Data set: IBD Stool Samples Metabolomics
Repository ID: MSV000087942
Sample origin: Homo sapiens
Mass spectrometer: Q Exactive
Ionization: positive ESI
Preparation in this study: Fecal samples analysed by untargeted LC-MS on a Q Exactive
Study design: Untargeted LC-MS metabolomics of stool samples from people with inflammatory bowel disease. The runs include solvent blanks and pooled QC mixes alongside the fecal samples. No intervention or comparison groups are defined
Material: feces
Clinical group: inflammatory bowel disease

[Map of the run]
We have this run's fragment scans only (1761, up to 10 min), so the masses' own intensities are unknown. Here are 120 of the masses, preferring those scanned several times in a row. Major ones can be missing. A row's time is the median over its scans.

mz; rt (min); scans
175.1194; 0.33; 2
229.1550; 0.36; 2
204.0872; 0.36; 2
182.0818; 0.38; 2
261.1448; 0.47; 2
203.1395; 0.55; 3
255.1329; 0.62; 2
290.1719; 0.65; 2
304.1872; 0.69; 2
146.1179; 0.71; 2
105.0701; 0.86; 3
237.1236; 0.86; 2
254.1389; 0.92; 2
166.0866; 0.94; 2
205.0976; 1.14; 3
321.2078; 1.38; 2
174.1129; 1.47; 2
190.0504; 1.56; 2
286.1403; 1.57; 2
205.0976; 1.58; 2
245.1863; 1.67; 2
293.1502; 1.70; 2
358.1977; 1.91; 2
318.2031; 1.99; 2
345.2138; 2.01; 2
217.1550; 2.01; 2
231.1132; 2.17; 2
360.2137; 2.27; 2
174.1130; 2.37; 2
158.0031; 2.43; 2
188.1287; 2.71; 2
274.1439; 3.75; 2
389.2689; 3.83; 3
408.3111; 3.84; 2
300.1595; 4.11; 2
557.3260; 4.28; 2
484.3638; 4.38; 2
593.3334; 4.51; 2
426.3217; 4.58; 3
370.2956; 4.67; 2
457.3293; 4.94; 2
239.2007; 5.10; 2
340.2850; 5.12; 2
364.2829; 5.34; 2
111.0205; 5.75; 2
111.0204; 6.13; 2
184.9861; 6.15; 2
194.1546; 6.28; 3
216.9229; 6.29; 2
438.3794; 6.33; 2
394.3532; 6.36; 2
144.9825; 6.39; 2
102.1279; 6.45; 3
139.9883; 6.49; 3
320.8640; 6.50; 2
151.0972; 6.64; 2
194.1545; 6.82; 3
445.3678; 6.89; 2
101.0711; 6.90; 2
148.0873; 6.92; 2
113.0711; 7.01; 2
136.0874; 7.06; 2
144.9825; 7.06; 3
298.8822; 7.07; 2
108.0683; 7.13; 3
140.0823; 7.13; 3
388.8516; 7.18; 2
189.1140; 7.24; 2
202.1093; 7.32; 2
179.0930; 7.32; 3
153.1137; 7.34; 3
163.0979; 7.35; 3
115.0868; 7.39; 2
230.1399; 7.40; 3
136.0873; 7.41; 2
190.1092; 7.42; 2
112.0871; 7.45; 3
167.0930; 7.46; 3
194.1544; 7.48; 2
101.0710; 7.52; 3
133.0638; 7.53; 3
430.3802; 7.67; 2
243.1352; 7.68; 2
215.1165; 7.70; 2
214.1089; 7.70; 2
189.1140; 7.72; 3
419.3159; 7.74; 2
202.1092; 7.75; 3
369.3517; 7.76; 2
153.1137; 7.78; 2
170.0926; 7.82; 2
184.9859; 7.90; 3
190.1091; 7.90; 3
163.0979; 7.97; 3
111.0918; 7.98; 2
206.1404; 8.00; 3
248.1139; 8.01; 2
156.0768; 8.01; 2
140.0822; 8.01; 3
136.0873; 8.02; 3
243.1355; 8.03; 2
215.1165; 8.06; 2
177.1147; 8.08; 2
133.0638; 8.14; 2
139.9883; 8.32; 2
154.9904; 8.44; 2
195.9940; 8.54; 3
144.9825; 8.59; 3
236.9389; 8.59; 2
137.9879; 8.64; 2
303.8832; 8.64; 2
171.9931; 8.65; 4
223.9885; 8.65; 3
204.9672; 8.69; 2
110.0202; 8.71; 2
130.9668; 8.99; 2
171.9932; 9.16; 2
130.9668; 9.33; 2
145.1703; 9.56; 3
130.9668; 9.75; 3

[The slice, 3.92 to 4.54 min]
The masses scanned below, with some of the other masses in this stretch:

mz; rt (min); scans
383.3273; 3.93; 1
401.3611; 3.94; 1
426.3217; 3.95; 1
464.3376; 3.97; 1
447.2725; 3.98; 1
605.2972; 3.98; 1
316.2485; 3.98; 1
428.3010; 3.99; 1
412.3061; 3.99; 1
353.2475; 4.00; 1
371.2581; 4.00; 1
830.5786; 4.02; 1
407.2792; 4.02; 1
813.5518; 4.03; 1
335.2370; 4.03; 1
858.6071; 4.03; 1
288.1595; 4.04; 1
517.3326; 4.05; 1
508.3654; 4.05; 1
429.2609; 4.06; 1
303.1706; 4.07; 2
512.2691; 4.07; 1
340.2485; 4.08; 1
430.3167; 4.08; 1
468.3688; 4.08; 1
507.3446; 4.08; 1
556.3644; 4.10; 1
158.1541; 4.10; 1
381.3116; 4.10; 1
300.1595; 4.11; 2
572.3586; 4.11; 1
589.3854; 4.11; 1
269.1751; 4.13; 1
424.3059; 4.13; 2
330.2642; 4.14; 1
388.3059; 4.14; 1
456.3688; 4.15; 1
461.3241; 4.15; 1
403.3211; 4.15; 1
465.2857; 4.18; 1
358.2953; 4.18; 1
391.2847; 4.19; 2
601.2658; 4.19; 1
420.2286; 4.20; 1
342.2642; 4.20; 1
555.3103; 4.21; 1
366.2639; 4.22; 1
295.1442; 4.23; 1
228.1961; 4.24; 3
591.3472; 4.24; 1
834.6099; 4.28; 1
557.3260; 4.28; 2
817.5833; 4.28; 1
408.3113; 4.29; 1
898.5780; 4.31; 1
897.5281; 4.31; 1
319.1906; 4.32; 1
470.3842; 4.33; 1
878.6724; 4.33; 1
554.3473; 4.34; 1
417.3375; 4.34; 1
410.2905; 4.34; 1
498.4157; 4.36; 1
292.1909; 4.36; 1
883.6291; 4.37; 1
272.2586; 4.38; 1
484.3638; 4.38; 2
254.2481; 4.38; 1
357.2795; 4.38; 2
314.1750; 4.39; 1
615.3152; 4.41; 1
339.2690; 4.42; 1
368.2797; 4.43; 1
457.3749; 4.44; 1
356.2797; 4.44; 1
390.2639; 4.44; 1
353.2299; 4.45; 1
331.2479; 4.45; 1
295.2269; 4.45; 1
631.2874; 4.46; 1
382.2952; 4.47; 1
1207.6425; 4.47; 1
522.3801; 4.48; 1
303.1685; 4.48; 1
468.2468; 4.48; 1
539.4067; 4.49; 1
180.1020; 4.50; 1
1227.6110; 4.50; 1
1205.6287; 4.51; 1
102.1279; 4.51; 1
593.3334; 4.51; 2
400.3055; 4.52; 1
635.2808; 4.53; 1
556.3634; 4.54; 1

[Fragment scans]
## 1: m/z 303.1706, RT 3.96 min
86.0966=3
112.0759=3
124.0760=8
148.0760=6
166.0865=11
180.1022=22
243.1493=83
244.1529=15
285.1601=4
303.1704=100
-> Ion formula C17H23N2O3+; adduct and structure open. Confidence 0.99. Class: Tetrapyrroles and derivatives.
Assigned peaks:
  m/z 303.1704 precursor
  m/z 285.1601 C17H21N2O2+ (H2O lost)
  m/z 243.1493 C15H19N2O+ (C2H4O2 lost)
  m/z 180.1022 C10H14NO2+
  m/z 166.0865 C9H12NO2+
  m/z 148.0760 C9H10NO+
  m/z 124.0760 C7H10NO+
  m/z 112.0759 C6H10NO+
  m/z 86.0966 C5H12N+

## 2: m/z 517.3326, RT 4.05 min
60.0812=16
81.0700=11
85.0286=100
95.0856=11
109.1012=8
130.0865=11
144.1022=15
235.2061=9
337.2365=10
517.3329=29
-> Small ions: 144.1022 C7H14NO2+, 130.0865 C6H12NO2+, 109.1012 C8H13+, 95.0856 C7H11+, 85.0286 C4H5O2+, 81.0700 C6H9+, 60.0812 C3H10N+. No confident formula. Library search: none.

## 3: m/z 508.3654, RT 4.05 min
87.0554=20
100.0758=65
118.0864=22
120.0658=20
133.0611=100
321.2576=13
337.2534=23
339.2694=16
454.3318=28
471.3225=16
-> Ion formula probably C29H50NO6+. This scan alone may not settle the call. Confidence 0.76.
Assigned peaks:
  m/z 454.3318 C29H44NO3+ (3 H2O lost)
  m/z 120.0658 C4H10NO3+
  m/z 118.0864 C5H12NO2+
  m/z 100.0758 C5H10NO+

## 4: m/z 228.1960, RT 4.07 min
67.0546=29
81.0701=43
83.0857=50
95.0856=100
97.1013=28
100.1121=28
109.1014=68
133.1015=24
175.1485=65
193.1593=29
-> Ion formula C13H26NO2+; adduct and structure open. Confidence 1.00. Class: Fatty Acyls.
Assigned peaks:
  m/z 193.1593 C13H21O+ (H2O + NH3 lost)
  m/z 175.1485 C13H19+ (2 H2O + NH3 lost)
  m/z 133.1015 C10H13+
  m/z 109.1014 C8H13+
  m/z 100.1121 C6H14N+
  m/z 97.1013 C7H13+
  m/z 95.0856 C7H11+
  m/z 83.0857 C6H11+
  m/z 81.0701 C6H9+
  m/z 67.0546 C5H7+

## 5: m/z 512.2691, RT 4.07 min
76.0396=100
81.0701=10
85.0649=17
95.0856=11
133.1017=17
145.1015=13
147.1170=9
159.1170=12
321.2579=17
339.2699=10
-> C26H42NO7S+; most likely C26H41NO7S as [M+H]+. No structure assigned. Confidence 0.72. Class: Steroids and steroid derivatives.
Assigned peaks:
  m/z 339.2699 C24H35O+
  m/z 321.2579 C24H33+
  m/z 159.1170 C12H15+
  m/z 147.1170 C11H15+
  m/z 145.1015 C11H13+
  m/z 133.1017 C10H13+
  m/z 95.0856 C7H11+
  m/z 85.0649 C5H9O+
  m/z 81.0701 C6H9+
  m/z 76.0396 C2H6NO2+
Chance of each structure:
  CC(CCC(=O)NCC(=O)O)C1CCC2C3CC=C4CC(OS(=O)(=O)O)CCC4(C)C3CCC12C as [M+H]+: 0.27
  CC(CCC(=O)NCC(=O)O)C1CCC2C3C(O)CC4CC(OS(=O)(=O)O)CCC4(C)C3CCC12C as [M+H-H2O]+: 0.05
  other: 0.68

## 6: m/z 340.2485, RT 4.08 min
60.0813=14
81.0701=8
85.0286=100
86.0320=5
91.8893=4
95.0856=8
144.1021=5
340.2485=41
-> Fragments are those of a acylcarnitine. Mass fits CAR 12:2, C19H33NO4, as [M+H]+. Double-bond position and branching are not determined.
Assigned peaks:
  m/z 340.2485 precursor
  m/z 144.1021 C7H14NO2+
  m/z 95.0856 C7H11+
  m/z 85.0286 C4H5O2+
  m/z 81.0701 C6H9+
  m/z 60.0813 C3H10N+

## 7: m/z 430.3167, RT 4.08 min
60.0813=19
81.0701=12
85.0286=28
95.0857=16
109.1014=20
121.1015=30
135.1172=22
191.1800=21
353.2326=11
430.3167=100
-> Level 3: CAR 16:1;O2 | C23H43NO6 | [M+H]+.
Assigned peaks:
  m/z 430.3167 precursor
  m/z 353.2326 C20H33O5+
  m/z 191.1800 C14H23+
  m/z 135.1172 C10H15+
  m/z 121.1015 C9H13+
  m/z 109.1014 C8H13+
  m/z 95.0857 C7H11+
  m/z 85.0286 C4H5O2+
  m/z 81.0701 C6H9+
  m/z 60.0813 C3H10N+

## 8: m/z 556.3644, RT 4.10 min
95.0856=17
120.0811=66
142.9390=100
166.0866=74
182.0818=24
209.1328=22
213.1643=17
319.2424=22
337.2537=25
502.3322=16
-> Ion formula C33H50NO6+; adduct and structure open. Confidence 1.00.
Assigned peaks:
  m/z 502.3322 C33H44NO3+ (3 H2O lost)
  m/z 337.2537 C24H33O+
  m/z 319.2424 C24H31+
  m/z 213.1643 C16H21+
  m/z 209.1328 C16H17+
  m/z 182.0818 C9H12NO3+
  m/z 166.0866 C9H12NO2+
  m/z 120.0811 C8H10N+
  m/z 95.0856 C7H11+

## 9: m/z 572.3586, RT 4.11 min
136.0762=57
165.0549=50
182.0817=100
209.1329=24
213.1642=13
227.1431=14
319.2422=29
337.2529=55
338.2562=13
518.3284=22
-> Neutral formula C33H49NO7 ([M+H]+); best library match Tyr-CA, SMILES CC(CCC(=O)NC(Cc1ccc(O)cc1)C(=O)O)C1CCC2C3C(O)CC4CC(O)CCC4(C)C3CC(O)C12C.
Assigned peaks:
  m/z 518.3284 C33H44NO4+ (3 H2O lost)
  m/z 337.2529 C24H33O+
  m/z 319.2422 C24H31+
  m/z 227.1431 C16H19O+
  m/z 213.1642 C16H21+
  m/z 209.1329 C16H17+
  m/z 182.0817 C9H12NO3+ (*NC(Cc1ccc(O)cc1)C(=O)O)
  m/z 165.0549 C9H9O3+ (*C(Cc1ccc(O)cc1)C(=O)O)
  m/z 136.0762 C8H10NO+ tyrosine immonium

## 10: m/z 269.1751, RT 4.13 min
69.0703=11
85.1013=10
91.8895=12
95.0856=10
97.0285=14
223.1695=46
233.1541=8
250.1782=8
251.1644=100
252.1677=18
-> C15H25O4+; most likely C15H24O4 as [M+H]+. No structure assigned. Confidence 0.93.
Assigned peaks:
  m/z 251.1644 C15H23O3+ (H2O lost)
  m/z 233.1541 C15H21O2+ (2 H2O lost)
  m/z 223.1695 C14H23O2+ (CH2O2 lost)
  m/z 97.0285 C5H5O2+
  m/z 95.0856 C7H11+
  m/z 85.1013 C6H13+
  m/z 69.0703 C5H9+

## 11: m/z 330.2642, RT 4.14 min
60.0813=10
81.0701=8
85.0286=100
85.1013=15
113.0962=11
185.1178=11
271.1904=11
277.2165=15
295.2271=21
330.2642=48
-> CAR 11:0, C18H35NO4, [M+H]+; acylcarnitine by its class-specific fragments.
Assigned peaks:
  m/z 330.2642 precursor
  m/z 295.2271 C18H31O3+ (H2O + NH3 lost)
  m/z 277.2165 C18H29O2+ (2 H2O + NH3 lost)
  m/z 271.1904 C15H27O4+ (C3H9N lost)
  m/z 185.1178 C10H17O3+
  m/z 113.0962 C7H13O+
  m/z 85.1013 C6H13+
  m/z 85.0286 C4H5O2+
  m/z 81.0701 C6H9+
  m/z 60.0813 C3H10N+

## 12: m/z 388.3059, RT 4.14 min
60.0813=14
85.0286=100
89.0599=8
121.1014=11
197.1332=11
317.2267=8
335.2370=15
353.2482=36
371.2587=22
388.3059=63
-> Level 3: CAR 14:0;O | C21H41NO5 | [M+H]+.
Assigned peaks:
  m/z 388.3059 precursor
  m/z 197.1332 C15H17+
  m/z 121.1014 C9H13+
  m/z 85.0286 C4H5O2+
  m/z 60.0813 C3H10N+

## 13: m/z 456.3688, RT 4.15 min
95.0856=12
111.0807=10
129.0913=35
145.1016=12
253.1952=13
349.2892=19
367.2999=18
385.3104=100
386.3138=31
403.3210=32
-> [M+NH4]+ of C26H46O5; a weak lead is CC(O)C(O)CCC(C)C1CCC2C3C(O)CC4CC(O)CCC4(C)C3CC(O)C12C or something close to it. Confidence 0.52. Class: Steroids and steroid derivatives.
Assigned peaks:
  m/z 403.3210 C26H43O3+ (2 H2O + NH3 lost)
  m/z 385.3104 C26H41O2+
  m/z 367.2999 C26H39O+
  m/z 145.1016 C11H13+
  m/z 129.0913 C7H13O2+
  m/z 111.0807 C7H11O+
  m/z 95.0856 C7H11+
Chance of each structure for C26H46O5 [M+NH4]+:
  CC(O)C(O)CCC(C)C1CCC2C3C(O)CC4CC(O)CCC4(C)C3CC(O)C12C: 0.22
  CC(CCC(O)CCO)C1CCC2C3C(O)CC4CC(O)CCC4(C)C3CC(O)C12C: 0.13
  other: 0.65

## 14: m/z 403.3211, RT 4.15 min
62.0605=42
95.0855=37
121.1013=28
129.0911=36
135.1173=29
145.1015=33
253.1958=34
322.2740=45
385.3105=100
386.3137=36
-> Appears at about the same time as scan 13, and together they fit one molecule, C26H46O5, as [M+NH4]+ there and [M+H-2H2O]+ here. That would make the ion C26H43O3+.
Assigned peaks:
  m/z 385.3105 C26H41O2+ (H2O lost)
  m/z 145.1015 C11H13+
  m/z 135.1173 C10H15+
  m/z 129.0911 C7H13O2+
  m/z 121.1013 C9H13+
  m/z 95.0855 C7H11+

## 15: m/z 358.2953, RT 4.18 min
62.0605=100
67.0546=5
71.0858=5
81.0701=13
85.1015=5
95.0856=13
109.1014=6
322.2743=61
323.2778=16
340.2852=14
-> Ion formula C20H40NO4+; adduct and structure open. Confidence 0.99. Class: Organonitrogen compounds.
Assigned peaks:
  m/z 340.2852 C20H38NO3+ (H2O lost)
  m/z 322.2743 C20H36NO2+ (2 H2O lost)
  m/z 109.1014 C8H13+
  m/z 95.0856 C7H11+
  m/z 85.1015 C6H13+
  m/z 81.0701 C6H9+
  m/z 71.0858 C5H11+
  m/z 67.0546 C5H7+
  m/z 62.0605 C2H8NO+

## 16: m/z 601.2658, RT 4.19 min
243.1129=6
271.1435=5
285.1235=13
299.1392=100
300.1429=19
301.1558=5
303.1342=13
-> Ion formula C33H37N4O7+; adduct and structure open. Confidence 0.95. Class: Tetrapyrroles and derivatives.
Assigned peaks:
  m/z 303.1342 C16H19N2O4+
  m/z 301.1558 C17H21N2O3+
  m/z 299.1392 C17H19N2O3+
  m/z 285.1235 C16H17N2O3+
  m/z 271.1435 C16H19N2O2+
  m/z 243.1129 C14H15N2O2+

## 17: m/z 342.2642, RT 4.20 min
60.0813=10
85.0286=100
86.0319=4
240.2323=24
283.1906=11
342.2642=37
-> CAR 12:1, C19H35NO4, [M+H]+; acylcarnitine by its class-specific fragments.
Assigned peaks:
  m/z 342.2642 precursor
  m/z 283.1906 C16H27O4+ (C3H9N lost)
  m/z 240.2323 C15H30NO+
  m/z 85.0286 C4H5O2+
  m/z 60.0813 C3H10N+

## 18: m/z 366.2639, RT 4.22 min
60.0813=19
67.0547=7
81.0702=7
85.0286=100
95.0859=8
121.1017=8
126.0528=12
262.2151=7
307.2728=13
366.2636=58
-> Lipid: CAR 14:3 (C21H35NO4, [M+H]+).
Assigned peaks:
  m/z 366.2636 precursor
  m/z 121.1017 C9H13+
  m/z 95.0859 C7H11+
  m/z 85.0286 C4H5O2+
  m/z 81.0702 C6H9+
  m/z 67.0547 C5H7+
  m/z 60.0813 C3H10N+

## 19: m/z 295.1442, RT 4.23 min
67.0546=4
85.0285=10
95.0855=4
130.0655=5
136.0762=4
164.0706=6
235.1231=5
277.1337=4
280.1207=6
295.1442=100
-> Ion formula probably C18H19N2O2+. Confidence 0.66.
Assigned peaks:
  m/z 295.1442 precursor
  m/z 280.1207 C17H16N2O2+•
  m/z 277.1337 C18H17N2O+ (H2O lost)
  m/z 235.1231 C16H15N2+ (C2H4O2 lost)
  m/z 164.0706 C9H10NO2+
  m/z 136.0762 C8H10NO+
  m/z 130.0655 C9H8N+
  m/z 95.0855 C7H11+
  m/z 85.0285 C4H5O2+
  m/z 67.0546 C5H7+

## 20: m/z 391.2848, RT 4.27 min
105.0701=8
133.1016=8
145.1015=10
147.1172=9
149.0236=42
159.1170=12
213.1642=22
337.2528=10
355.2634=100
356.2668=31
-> [M+H-H2O]+ of C24H40O5; probably cholic acid, CC(CCC(=O)O)C1CCC2C3C(O)CC4CC(O)CCC4(C)C3CC(O)C12C or a near isomer. Confidence 0.74. Class: Steroids and steroid derivatives.
Assigned peaks:
  m/z 355.2634 C24H35O2+ (2 H2O lost)
  m/z 337.2528 C24H33O+ (3 H2O lost)
  m/z 213.1642 C16H21+
  m/z 159.1170 C12H15+
  m/z 149.0236 C8H5O3+
  m/z 147.1172 C11H15+
  m/z 145.1015 C11H13+
  m/z 133.1016 C10H13+
  m/z 105.0701 C8H9+
Chance of each structure:
  cholic acid, CC(CCC(=O)O)C1CCC2C3C(O)CC4CC(O)CCC4(C)C3CC(O)C12C as [M+H-H2O]+: 0.35
  CC(CCC(=O)O)C1CCC2C3CCC4CC(O)CCC4(C)C34OC4CC12C as [M+H]+: 0.04
  3beta-Hydroxy-11-oxo-5beta-cholan-24-oic Acid, CC(CCC(=O)O)C1CCC2C3CCC4CC(O)CCC4(C)C3C(=O)CC12C as [M+H]+: 0.04
  CC(CCC(=O)O)C1CCC2C3C(O)CC4CC(O)CCC4(C)C3C(O)CC12C as [M+H-H2O]+: 0.04
  3alpha,12alpha,15alpha-Trihydroxy-5beta-cholan-24-oic Acid, CC(CCC(=O)O)C1CC(O)C2C3CCC4CC(O)CCC4(C)C3CC(O)C12C as [M+H-H2O]+: 0.04
  other: 0.49

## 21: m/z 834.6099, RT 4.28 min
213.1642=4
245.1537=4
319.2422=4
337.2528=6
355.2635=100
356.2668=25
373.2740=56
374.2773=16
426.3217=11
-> Ion formula C48H84NO10+; adduct and structure open. Confidence 0.95.
Assigned peaks:
  m/z 426.3217 C24H44NO5+
  m/z 373.2740 C24H37O3+
  m/z 355.2635 C24H35O2+
  m/z 337.2528 C24H33O+
  m/z 319.2422 C24H31+
  m/z 245.1537 C16H21O2+
  m/z 213.1642 C16H21+

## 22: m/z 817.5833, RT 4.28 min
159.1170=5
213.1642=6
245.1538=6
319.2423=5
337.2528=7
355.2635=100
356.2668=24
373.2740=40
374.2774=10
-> Ion formula C48H81O10+; adduct and structure open. Confidence 1.00. Class: Steroids and steroid derivatives.
Assigned peaks:
  m/z 373.2740 C24H37O3+
  m/z 355.2635 C24H35O2+
  m/z 337.2528 C24H33O+
  m/z 319.2423 C24H31+
  m/z 245.1538 C16H21O2+
  m/z 213.1642 C16H21+
  m/z 159.1170 C12H15+

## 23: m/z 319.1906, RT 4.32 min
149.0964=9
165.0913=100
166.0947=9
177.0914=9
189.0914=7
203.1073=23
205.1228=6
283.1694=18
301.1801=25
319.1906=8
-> Ion formula C19H27O4+; adduct and structure open. Confidence 1.00.
Assigned peaks:
  m/z 319.1906 precursor
  m/z 301.1801 C19H25O3+ (H2O lost)
  m/z 283.1694 C19H23O2+ (2 H2O lost)
  m/z 205.1228 C13H17O2+
  m/z 203.1073 C13H15O2+
  m/z 189.0914 C12H13O2+
  m/z 177.0914 C11H13O2+
  m/z 165.0913 C10H13O2+
  m/z 149.0964 C10H13O+

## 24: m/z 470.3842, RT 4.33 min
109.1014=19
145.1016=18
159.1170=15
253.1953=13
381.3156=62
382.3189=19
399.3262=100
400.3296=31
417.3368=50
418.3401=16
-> C27H52NO5+; most likely C27H48O5 as [M+NH4]+. No structure assigned. Confidence 0.99. Class: Steroids and steroid derivatives.
Assigned peaks:
  m/z 417.3368 C27H45O3+ (2 H2O + NH3 lost)
  m/z 399.3262 C27H43O2+
  m/z 381.3156 C27H41O+
  m/z 253.1953 C19H25+
  m/z 159.1170 C12H15+
  m/z 145.1016 C11H13+
  m/z 109.1014 C8H13+
Chance of each structure for C27H48O5 [M+NH4]+:
  5beta-Bufol, CC(CCCC(C)(O)CO)C1CCC2C3C(O)CC4CC(O)CCC4(C)C3CC(O)C12C: 0.14
  5b-Cholestane-3a,7a,12a,24,25-pentol, CC(CCC(O)C(C)(C)O)C1CCC2C3C(O)CC4CC(O)CCC4(C)C3CC(O)C12C: 0.08
  5b-Cholestane-3a,7a,12a,23R,25-pentol, CC(CC(O)CC(C)(C)O)C1CCC2C3C(O)CC4CC(O)CCC4(C)C3CC(O)C12C: 0.05
  5beta-cholestane-3alpha,7alpha,12alpha,24,26-pentol, CC(CO)C(O)CCC(C)C1CCC2C3C(O)CC4CC(O)CCC4(C)C3CC(O)C12C: 0.04
  other: 0.69

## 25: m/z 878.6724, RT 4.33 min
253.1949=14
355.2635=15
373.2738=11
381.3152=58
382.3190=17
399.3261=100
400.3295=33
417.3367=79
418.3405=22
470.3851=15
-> No confident formula. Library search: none.

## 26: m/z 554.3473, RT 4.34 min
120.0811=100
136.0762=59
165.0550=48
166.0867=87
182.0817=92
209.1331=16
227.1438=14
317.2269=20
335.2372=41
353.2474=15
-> C33H48NO6+; most likely C33H47NO6 as [M+H]+. No structure assigned. Confidence 0.92.
Assigned peaks:
  m/z 353.2474 C24H33O2+
  m/z 335.2372 C24H31O+
  m/z 317.2269 C24H29+
  m/z 227.1438 C16H19O+
  m/z 209.1331 C16H17+
  m/z 182.0817 C9H12NO3+
  m/z 166.0867 C9H12NO2+
  m/z 165.0550 C9H9O3+
  m/z 136.0762 C8H10NO+
  m/z 120.0811 C8H10N+
Chance of each structure for C33H47NO6 [M+H]+:
  CC(CCC(=O)NC(Cc1ccccc1)C(=O)O)C1CCC2C3C(=O)CC4CC(O)CCC4(C)C3CC(O)C12C (in silico): 0.13
  other: 0.87

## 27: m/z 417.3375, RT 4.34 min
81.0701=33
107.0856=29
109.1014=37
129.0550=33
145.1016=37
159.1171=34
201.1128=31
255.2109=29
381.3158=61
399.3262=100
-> Appears at about the same time as scan 24, and the two masses fit one molecule, C27H48O5, as [M+NH4]+ there and [M+H-2H2O]+ here. That would make the ion C27H45O3+.
Assigned peaks:
  m/z 399.3262 C27H43O2+ (H2O lost)
  m/z 381.3158 C27H41O+ (2 H2O lost)
  m/z 255.2109 C19H27+
  m/z 159.1171 C12H15+
  m/z 145.1016 C11H13+
  m/z 129.0550 C6H9O3+
  m/z 109.1014 C8H13+
  m/z 107.0856 C8H11+
  m/z 81.0701 C6H9+

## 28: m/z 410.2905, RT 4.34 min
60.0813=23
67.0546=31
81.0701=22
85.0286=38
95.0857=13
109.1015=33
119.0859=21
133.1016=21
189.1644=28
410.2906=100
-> [M+H]+ of CAR 16:3;O, C23H39NO5 (rule-based lipid annotation).
Assigned peaks:
  m/z 410.2906 precursor
  m/z 189.1644 C14H21+
  m/z 133.1016 C10H13+
  m/z 119.0859 C9H11+
  m/z 109.1015 C8H13+
  m/z 95.0857 C7H11+
  m/z 85.0286 C4H5O2+
  m/z 81.0701 C6H9+
  m/z 67.0546 C5H7+
  m/z 60.0813 C3H10N+

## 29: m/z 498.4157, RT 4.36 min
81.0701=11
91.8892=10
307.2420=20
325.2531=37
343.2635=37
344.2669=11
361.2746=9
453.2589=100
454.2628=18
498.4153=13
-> Small ions: 81.0701 C6H9+. No confident formula. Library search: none.

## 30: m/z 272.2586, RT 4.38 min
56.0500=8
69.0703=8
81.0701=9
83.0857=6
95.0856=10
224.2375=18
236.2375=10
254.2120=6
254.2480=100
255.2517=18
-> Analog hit: SPB 17:1;O2 | [M+H]+ | delta -14.0157 | -CH2. That gives C16H33NO2 ([M+H]+). Probably one CH2 fewer (demethylated form or lower homolog); the site is not known. Treat the relationship as a lead only.
Assigned peaks:
  m/z 254.2480 C16H32NO+ (H2O lost)
  m/z 236.2375 C16H30N+ (2 H2O lost)
  m/z 224.2375 C15H30N+ (CH4O2 lost)
  m/z 95.0856 C7H11+
  m/z 83.0857 C6H11+
  m/z 81.0701 C6H9+
  m/z 69.0703 C5H9+
  m/z 56.0500 C3H6N+

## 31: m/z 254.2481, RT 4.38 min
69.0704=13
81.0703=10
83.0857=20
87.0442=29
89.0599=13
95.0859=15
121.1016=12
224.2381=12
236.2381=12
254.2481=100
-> Comes out with scan 30, and together they fit one molecule, C16H33NO2, as [M+H]+ there and [M+H-H2O]+ here. That would make the ion C16H32NO+.
Assigned peaks:
  m/z 254.2481 precursor
  m/z 236.2381 C16H30N+ (H2O lost)
  m/z 224.2381 C15H30N+ (CH2O lost)
  m/z 121.1016 C9H13+
  m/z 95.0859 C7H11+
  m/z 83.0857 C6H11+
  m/z 81.0703 C6H9+
  m/z 69.0704 C5H9+

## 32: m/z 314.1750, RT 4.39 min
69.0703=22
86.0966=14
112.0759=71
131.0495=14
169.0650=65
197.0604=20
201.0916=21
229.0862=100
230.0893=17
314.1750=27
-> Ion formula C19H24NO3+; adduct and structure open. Confidence 1.00.
Assigned peaks:
  m/z 314.1750 precursor
  m/z 229.0862 C14H13O3+ (C5H11N lost)
  m/z 201.0916 C13H13O2+
  m/z 197.0604 C13H9O2+
  m/z 169.0650 C12H9O+
  m/z 131.0495 C9H7O+
  m/z 112.0759 C6H10NO+
  m/z 86.0966 C5H12N+
  m/z 69.0703 C5H9+

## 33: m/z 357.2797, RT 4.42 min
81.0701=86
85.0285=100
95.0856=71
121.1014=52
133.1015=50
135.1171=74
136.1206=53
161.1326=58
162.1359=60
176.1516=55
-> Ion formula C24H37O2+; adduct and structure open. Confidence 0.97. Class: Steroids and steroid derivatives.
Assigned peaks:
  m/z 161.1326 C12H17+
  m/z 135.1171 C10H15+
  m/z 133.1015 C10H13+
  m/z 121.1014 C9H13+
  m/z 95.0856 C7H11+
  m/z 85.0285 C4H5O2+
  m/z 81.0701 C6H9+

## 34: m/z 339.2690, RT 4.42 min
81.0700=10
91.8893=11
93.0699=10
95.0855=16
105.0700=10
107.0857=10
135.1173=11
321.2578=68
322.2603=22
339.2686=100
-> Ion formula probably C24H35O+. Confidence 0.54.
Assigned peaks:
  m/z 339.2686 precursor
  m/z 321.2578 C24H33+ (H2O lost)
  m/z 135.1173 C10H15+
  m/z 107.0857 C8H11+
  m/z 105.0700 C8H9+
  m/z 95.0855 C7H11+
  m/z 93.0699 C7H9+
  m/z 81.0700 C6H9+
Chance of each structure for C24H34O [M+H]+:
  CC12CCC3C(CCC4CC(=C5C=CC=C5)CCC43C)C1CCC2O: 0.15
  other: 0.85

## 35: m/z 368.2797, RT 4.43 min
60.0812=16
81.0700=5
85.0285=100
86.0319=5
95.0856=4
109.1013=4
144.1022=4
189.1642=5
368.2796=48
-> Fragments are those of a acylcarnitine. Mass fits CAR 14:2, C21H37NO4, as [M+H]+. The chain is known only by its carbons and double bonds.
Assigned peaks:
  m/z 368.2796 precursor
  m/z 189.1642 C14H21+
  m/z 144.1022 C7H14NO2+
  m/z 109.1013 C8H13+
  m/z 95.0856 C7H11+
  m/z 85.0285 C4H5O2+
  m/z 81.0700 C6H9+
  m/z 60.0812 C3H10N+

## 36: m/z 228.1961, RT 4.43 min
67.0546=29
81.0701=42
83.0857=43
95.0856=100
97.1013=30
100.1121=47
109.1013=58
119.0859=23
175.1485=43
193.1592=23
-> Ion formula C13H26NO2+; adduct and structure open. Confidence 1.00.
Assigned peaks:
  m/z 193.1592 C13H21O+ (H2O + NH3 lost)
  m/z 175.1485 C13H19+ (2 H2O + NH3 lost)
  m/z 119.0859 C9H11+
  m/z 109.1013 C8H13+
  m/z 97.1013 C7H13+
  m/z 95.0856 C7H11+
  m/z 83.0857 C6H11+
  m/z 81.0701 C6H9+
  m/z 67.0546 C5H7+

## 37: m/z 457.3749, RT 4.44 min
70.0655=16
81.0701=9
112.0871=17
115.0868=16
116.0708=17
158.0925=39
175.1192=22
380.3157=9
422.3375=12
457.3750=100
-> C24H49N4O4+; most likely C24H48N4O4 as [M+H]+. No structure assigned. Confidence 0.97. Class: Carboxylic acids and derivatives.
Assigned peaks:
  m/z 457.3750 precursor
  m/z 422.3375 C24H44N3O3+ (H2O + NH3 lost)
  m/z 380.3157 C23H42NO3+ (CH7N3O lost)
  m/z 175.1192 C6H15N4O2+
  m/z 158.0925 C6H12N3O2+
  m/z 116.0708 C5H10NO2+
  m/z 115.0868 C5H11N2O+
  m/z 112.0871 C5H10N3+
  m/z 81.0701 C6H9+
  m/z 70.0655 C4H8N+
Chance of each structure for C24H48N4O4 [M+H]+:
  CCCCCCCCCCCCCCCC(O)CC(=O)NC(CCCNC(=N)N)C(=O)O (in silico): 0.08
  CCCCCCC(O)CCCCCCCCCCC(=O)NC(CCCNC(=N)N)C(=O)O (in silico): 0.07
  other: 0.85

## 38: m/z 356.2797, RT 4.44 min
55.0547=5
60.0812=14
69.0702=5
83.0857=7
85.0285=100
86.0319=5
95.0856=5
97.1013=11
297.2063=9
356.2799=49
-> CAR 13:1, C20H37NO4, [M+H]+; acylcarnitine by its class-specific fragments.
Assigned peaks:
  m/z 356.2799 precursor
  m/z 297.2063 C17H29O4+ (C3H9N lost)
  m/z 97.1013 C7H13+
  m/z 95.0856 C7H11+
  m/z 85.0285 C4H5O2+
  m/z 83.0857 C6H11+
  m/z 69.0702 C5H9+
  m/z 60.0812 C3H10N+
  m/z 55.0547 C4H7+

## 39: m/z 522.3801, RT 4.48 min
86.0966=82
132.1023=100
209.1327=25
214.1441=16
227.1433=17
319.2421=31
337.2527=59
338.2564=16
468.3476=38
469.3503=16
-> Leucocholic acid, CC(C)CC(NC(=O)CCC(C)C1CCC2C3C(O)CC4CC(O)CCC4(C)C3CC(O)C12C)C(=O)O or a close isomer (C30H51NO6, [M+H]+). Confidence 0.94. Class: Steroids and steroid derivatives.
Assigned peaks:
  m/z 468.3476 C30H46NO3+ (3 H2O lost)
  m/z 227.1433 C16H19O+
  m/z 214.1441 C11H20NO3+
  m/z 209.1327 C16H17+
  m/z 132.1023 C6H14NO2+
  m/z 86.0966 C5H12N+
Chance of each structure for C30H51NO6 [M+H]+:
  Leucocholic acid, CC(C)CC(NC(=O)CCC(C)C1CCC2C3C(O)CC4CC(O)CCC4(C)C3CC(O)C12C)C(=O)O: 0.08
  Ile-CA, CCC(C)C(NC(=O)CCC(C)C1CCC2C3C(O)CC4CC(O)CCC4(C)C3CC(O)C12C)C(=O)O: 0.06
  CC(CCC(=O)NCCCCCC(=O)O)C1CCC2C3C(O)CC4CC(O)CCC4(C)C3CC(O)C12C: 0.06
  CCC(C)C(NC(=O)CCC(C)C1CCC2C3CC(O)C4CC(O)CCC4(C)C3CC(O)C12C)C(=O)O: 0.03
  COC(=O)C(NC(=O)CCC(C)C1CCC2C3C(O)CC4CC(O)CCC4(C)C3CC(O)C12C)C(C)C: 0.03
  other: 0.74

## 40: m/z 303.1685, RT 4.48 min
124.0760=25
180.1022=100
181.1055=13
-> C17H23N2O3+; most likely C17H22N2O3 as [M+H]+. No structure assigned. Confidence 0.73.
Assigned peaks:
  m/z 180.1022 C10H14NO2+
  m/z 124.0760 C7H10NO+

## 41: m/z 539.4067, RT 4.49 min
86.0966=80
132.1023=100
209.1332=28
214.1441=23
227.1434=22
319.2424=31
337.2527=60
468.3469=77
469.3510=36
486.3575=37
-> Appears at about the same time as scan 39, and the two masses fit one molecule, C30H51NO6, as [M+H]+ there and [M+NH4]+ here. [M+NH4]+ of C30H51NO6; probably Leucocholic acid, CC(C)CC(NC(=O)CCC(C)C1CCC2C3C(O)CC4CC(O)CCC4(C)C3CC(O)C12C)C(=O)O or a near isomer. Confidence 0.81. Class: Steroids and steroid derivatives.
Assigned peaks:
  m/z 486.3575 C30H48NO4+ (2 H2O + NH3 lost)
  m/z 468.3469 C30H46NO3+
  m/z 227.1434 C16H19O+
  m/z 214.1441 C11H20NO3+
  m/z 209.1332 C16H17+
  m/z 132.1023 C6H14NO2+
  m/z 86.0966 C5H12N+

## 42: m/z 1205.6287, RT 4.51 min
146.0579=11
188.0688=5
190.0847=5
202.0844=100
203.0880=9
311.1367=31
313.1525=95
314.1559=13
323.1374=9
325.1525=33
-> Ion formula probably C68H85N8O12+. This ion alone may not settle the call. Confidence 0.67.
Assigned peaks:
  m/z 323.1374 C15H15N8O+
  m/z 202.0844 C8H8N7+
  m/z 190.0847 C7H8N7+
  m/z 188.0688 C7H6N7+

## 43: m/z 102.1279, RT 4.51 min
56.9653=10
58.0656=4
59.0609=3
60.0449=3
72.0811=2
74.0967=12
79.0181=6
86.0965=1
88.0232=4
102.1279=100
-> C6H16N+; most likely C6H15N as [M+H]+. No structure assigned.

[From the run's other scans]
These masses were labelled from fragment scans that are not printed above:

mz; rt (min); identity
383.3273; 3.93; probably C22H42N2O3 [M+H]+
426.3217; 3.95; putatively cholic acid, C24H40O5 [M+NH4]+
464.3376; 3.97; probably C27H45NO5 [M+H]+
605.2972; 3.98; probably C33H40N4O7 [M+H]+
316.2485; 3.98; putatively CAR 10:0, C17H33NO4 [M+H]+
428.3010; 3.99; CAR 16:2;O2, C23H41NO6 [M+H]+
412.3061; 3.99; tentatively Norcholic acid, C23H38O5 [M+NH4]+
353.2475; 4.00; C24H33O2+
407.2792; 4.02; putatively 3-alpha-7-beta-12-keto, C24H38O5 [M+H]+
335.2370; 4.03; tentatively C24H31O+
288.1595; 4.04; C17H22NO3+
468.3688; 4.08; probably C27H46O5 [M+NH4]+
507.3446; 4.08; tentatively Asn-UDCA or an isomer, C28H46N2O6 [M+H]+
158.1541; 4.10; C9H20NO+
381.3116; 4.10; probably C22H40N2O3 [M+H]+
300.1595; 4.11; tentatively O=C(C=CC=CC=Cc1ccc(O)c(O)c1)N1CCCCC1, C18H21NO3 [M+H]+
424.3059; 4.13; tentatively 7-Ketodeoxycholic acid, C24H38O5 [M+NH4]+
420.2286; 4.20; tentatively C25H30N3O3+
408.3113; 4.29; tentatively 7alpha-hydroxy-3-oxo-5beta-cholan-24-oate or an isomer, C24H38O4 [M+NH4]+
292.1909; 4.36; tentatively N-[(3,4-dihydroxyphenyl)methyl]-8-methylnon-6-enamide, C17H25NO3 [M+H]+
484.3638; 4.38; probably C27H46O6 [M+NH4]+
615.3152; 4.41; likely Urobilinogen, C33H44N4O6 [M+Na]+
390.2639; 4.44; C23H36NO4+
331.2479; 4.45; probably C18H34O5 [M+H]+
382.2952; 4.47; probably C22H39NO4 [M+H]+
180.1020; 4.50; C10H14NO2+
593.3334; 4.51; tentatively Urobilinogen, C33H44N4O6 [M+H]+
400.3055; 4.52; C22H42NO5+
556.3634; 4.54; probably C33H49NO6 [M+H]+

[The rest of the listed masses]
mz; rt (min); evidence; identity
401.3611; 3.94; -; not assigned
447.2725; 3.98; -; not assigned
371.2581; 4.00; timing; probably [M+H-2H2O]+ of the molecule that gives 407.2792 (putatively 3-alpha-7-beta-12-keto)
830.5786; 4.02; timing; probably [2M+NH4]+ of the molecule that gives 407.2792 (putatively 3-alpha-7-beta-12-keto)
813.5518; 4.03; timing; probably [2M+H]+ of the molecule that gives 407.2792 (putatively 3-alpha-7-beta-12-keto)
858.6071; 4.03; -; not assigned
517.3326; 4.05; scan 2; not assigned
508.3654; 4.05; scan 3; tentatively C29H50NO6+
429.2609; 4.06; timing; probably [M+Na]+ of the molecule that gives 407.2792 (putatively 3-alpha-7-beta-12-keto)
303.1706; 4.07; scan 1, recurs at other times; C17H23N2O3+ (perhaps background, or a peak's tail)
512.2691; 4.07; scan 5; probably C26H41NO7S [M+H]+
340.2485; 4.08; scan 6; CAR 12:2, C19H33NO4 [M+H]+
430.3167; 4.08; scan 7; CAR 16:1;O2, C23H43NO6 [M+H]+
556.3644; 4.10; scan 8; C33H50NO6+
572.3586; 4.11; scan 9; putatively Tyr-CA, C33H49NO7 [M+H]+
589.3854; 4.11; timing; probably [M+NH4]+ of the molecule that gives 572.3586 (putatively Tyr-CA)
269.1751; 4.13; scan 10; probably C15H24O4 [M+H]+
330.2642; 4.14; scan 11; CAR 11:0, C18H35NO4 [M+H]+
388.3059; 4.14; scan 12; CAR 14:0;O, C21H41NO5 [M+H]+
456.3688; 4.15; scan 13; tentatively CC(O)C(O)CCC(C)C1CCC2C3C(O)CC4CC(O)CCC4(C)C3CC(O)C12C or an isomer, C26H46O5 [M+NH4]+
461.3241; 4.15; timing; probably [M+Na]+ of the molecule that gives 456.3688 (C26H46O5)
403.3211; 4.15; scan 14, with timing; probably [M+H-2H2O]+ of the molecule that gives 456.3688 (C26H46O5)
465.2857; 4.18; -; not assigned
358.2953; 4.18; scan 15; C20H40NO4+
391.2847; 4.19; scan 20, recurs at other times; likely cholic acid or an isomer, C24H40O5 [M+H-H2O]+ (perhaps background, or a peak's tail)
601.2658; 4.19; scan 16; C33H37N4O7+
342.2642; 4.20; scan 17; CAR 12:1, C19H35NO4 [M+H]+
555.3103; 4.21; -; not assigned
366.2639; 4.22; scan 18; CAR 14:3, C21H35NO4 [M+H]+
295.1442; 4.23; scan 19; tentatively C18H19N2O2+
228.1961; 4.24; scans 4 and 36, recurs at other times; C13H26NO2+ (perhaps background, or a peak's tail)
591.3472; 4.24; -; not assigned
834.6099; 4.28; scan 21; C48H84NO10+
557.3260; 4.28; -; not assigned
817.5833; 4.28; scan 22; C48H81O10+
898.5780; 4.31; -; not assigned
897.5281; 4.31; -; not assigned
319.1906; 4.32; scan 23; C19H27O4+
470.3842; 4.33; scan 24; probably C27H48O5 [M+NH4]+
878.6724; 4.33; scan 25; not assigned
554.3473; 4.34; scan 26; probably C33H47NO6 [M+H]+
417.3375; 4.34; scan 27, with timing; probably [M+H-2H2O]+ of the molecule that gives 470.3842 (C27H48O5)
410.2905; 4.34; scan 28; CAR 16:3;O, C23H39NO5 [M+H]+
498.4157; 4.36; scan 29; not assigned
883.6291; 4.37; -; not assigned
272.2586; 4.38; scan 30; probably C16H33NO2 [M+H]+
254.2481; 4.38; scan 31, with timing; probably [M+H-H2O]+ of the molecule that gives 272.2586 (C16H33NO2)
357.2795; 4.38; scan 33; C24H37O2+
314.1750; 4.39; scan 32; C19H24NO3+
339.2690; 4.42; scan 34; tentatively C24H35O+
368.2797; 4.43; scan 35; CAR 14:2, C21H37NO4 [M+H]+
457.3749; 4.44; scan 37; probably C24H48N4O4 [M+H]+
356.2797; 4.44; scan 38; CAR 13:1, C20H37NO4 [M+H]+
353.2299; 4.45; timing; probably [M+Na]+ of the molecule that gives 331.2479 (C18H34O5)
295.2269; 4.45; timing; probably [M+H-2H2O]+ of the molecule that gives 331.2479 (C18H34O5)
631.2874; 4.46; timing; probably [M+K]+ of the molecule that gives 615.3152 (likely Urobilinogen)
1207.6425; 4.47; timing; probably [2M+Na]+ of the molecule that gives 615.3152 (likely Urobilinogen)
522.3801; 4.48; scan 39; Leucocholic acid or an isomer, C30H51NO6 [M+H]+
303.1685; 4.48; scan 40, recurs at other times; probably C17H22N2O3 [M+H]+ (perhaps background, or a peak's tail)
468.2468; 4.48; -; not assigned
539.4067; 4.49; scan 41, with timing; probably [M+NH4]+ of the molecule that gives 522.3801 (Leucocholic acid or an isomer)
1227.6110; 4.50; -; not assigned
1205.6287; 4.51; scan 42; tentatively C68H85N8O12+
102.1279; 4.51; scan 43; probably C6H15N [M+H]+
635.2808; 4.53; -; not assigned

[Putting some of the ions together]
- At 4.02 min, 5 masses probably come from one molecule, putatively 3-alpha-7-beta-12-keto (C24H38O5): 407.2792 [M+H]+, 429.2609 [M+Na]+, 371.2581 [M+H-2H2O]+, 813.5518 [2M+H]+ and 830.5786 [2M+NH4]+.
- At 4.11 min, 2 masses probably come from one molecule, putatively Tyr-CA (C33H49NO7): 572.3586 [M+H]+ and 589.3854 [M+NH4]+.
- At 4.15 min, 3 masses probably come from one molecule, tentatively CC(O)C(O)CCC(C)C1CCC2C3C(O)CC4CC(O)CCC4(C)C3CC(O)C12C or an isomer (C26H46O5): 456.3688 [M+NH4]+, 461.3241 [M+Na]+ and 403.3211 [M+H-2H2O]+.
- At 4.33 min, 2 masses probably come from one molecule, C27H48O5: 470.3842 [M+NH4]+ and 417.3375 [M+H-2H2O]+.
- At 4.38 min, 2 masses probably come from one molecule, C16H33NO2: 272.2586 [M+H]+ and 254.2481 [M+H-H2O]+.
- At 4.41 min, 3 masses probably come from one molecule, likely Urobilinogen (C33H44N4O6): 615.3152 [M+Na]+, 631.2874 [M+K]+ and 1207.6425 [2M+Na]+.
- At 4.45 min, 3 masses probably come from one molecule, C18H34O5: 331.2479 [M+H]+, 353.2299 [M+Na]+ and 295.2269 [M+H-2H2O]+.
- At 4.48 min, 2 masses probably come from one molecule, Leucocholic acid or an isomer (C30H51NO6): 522.3801 [M+H]+ and 539.4067 [M+NH4]+.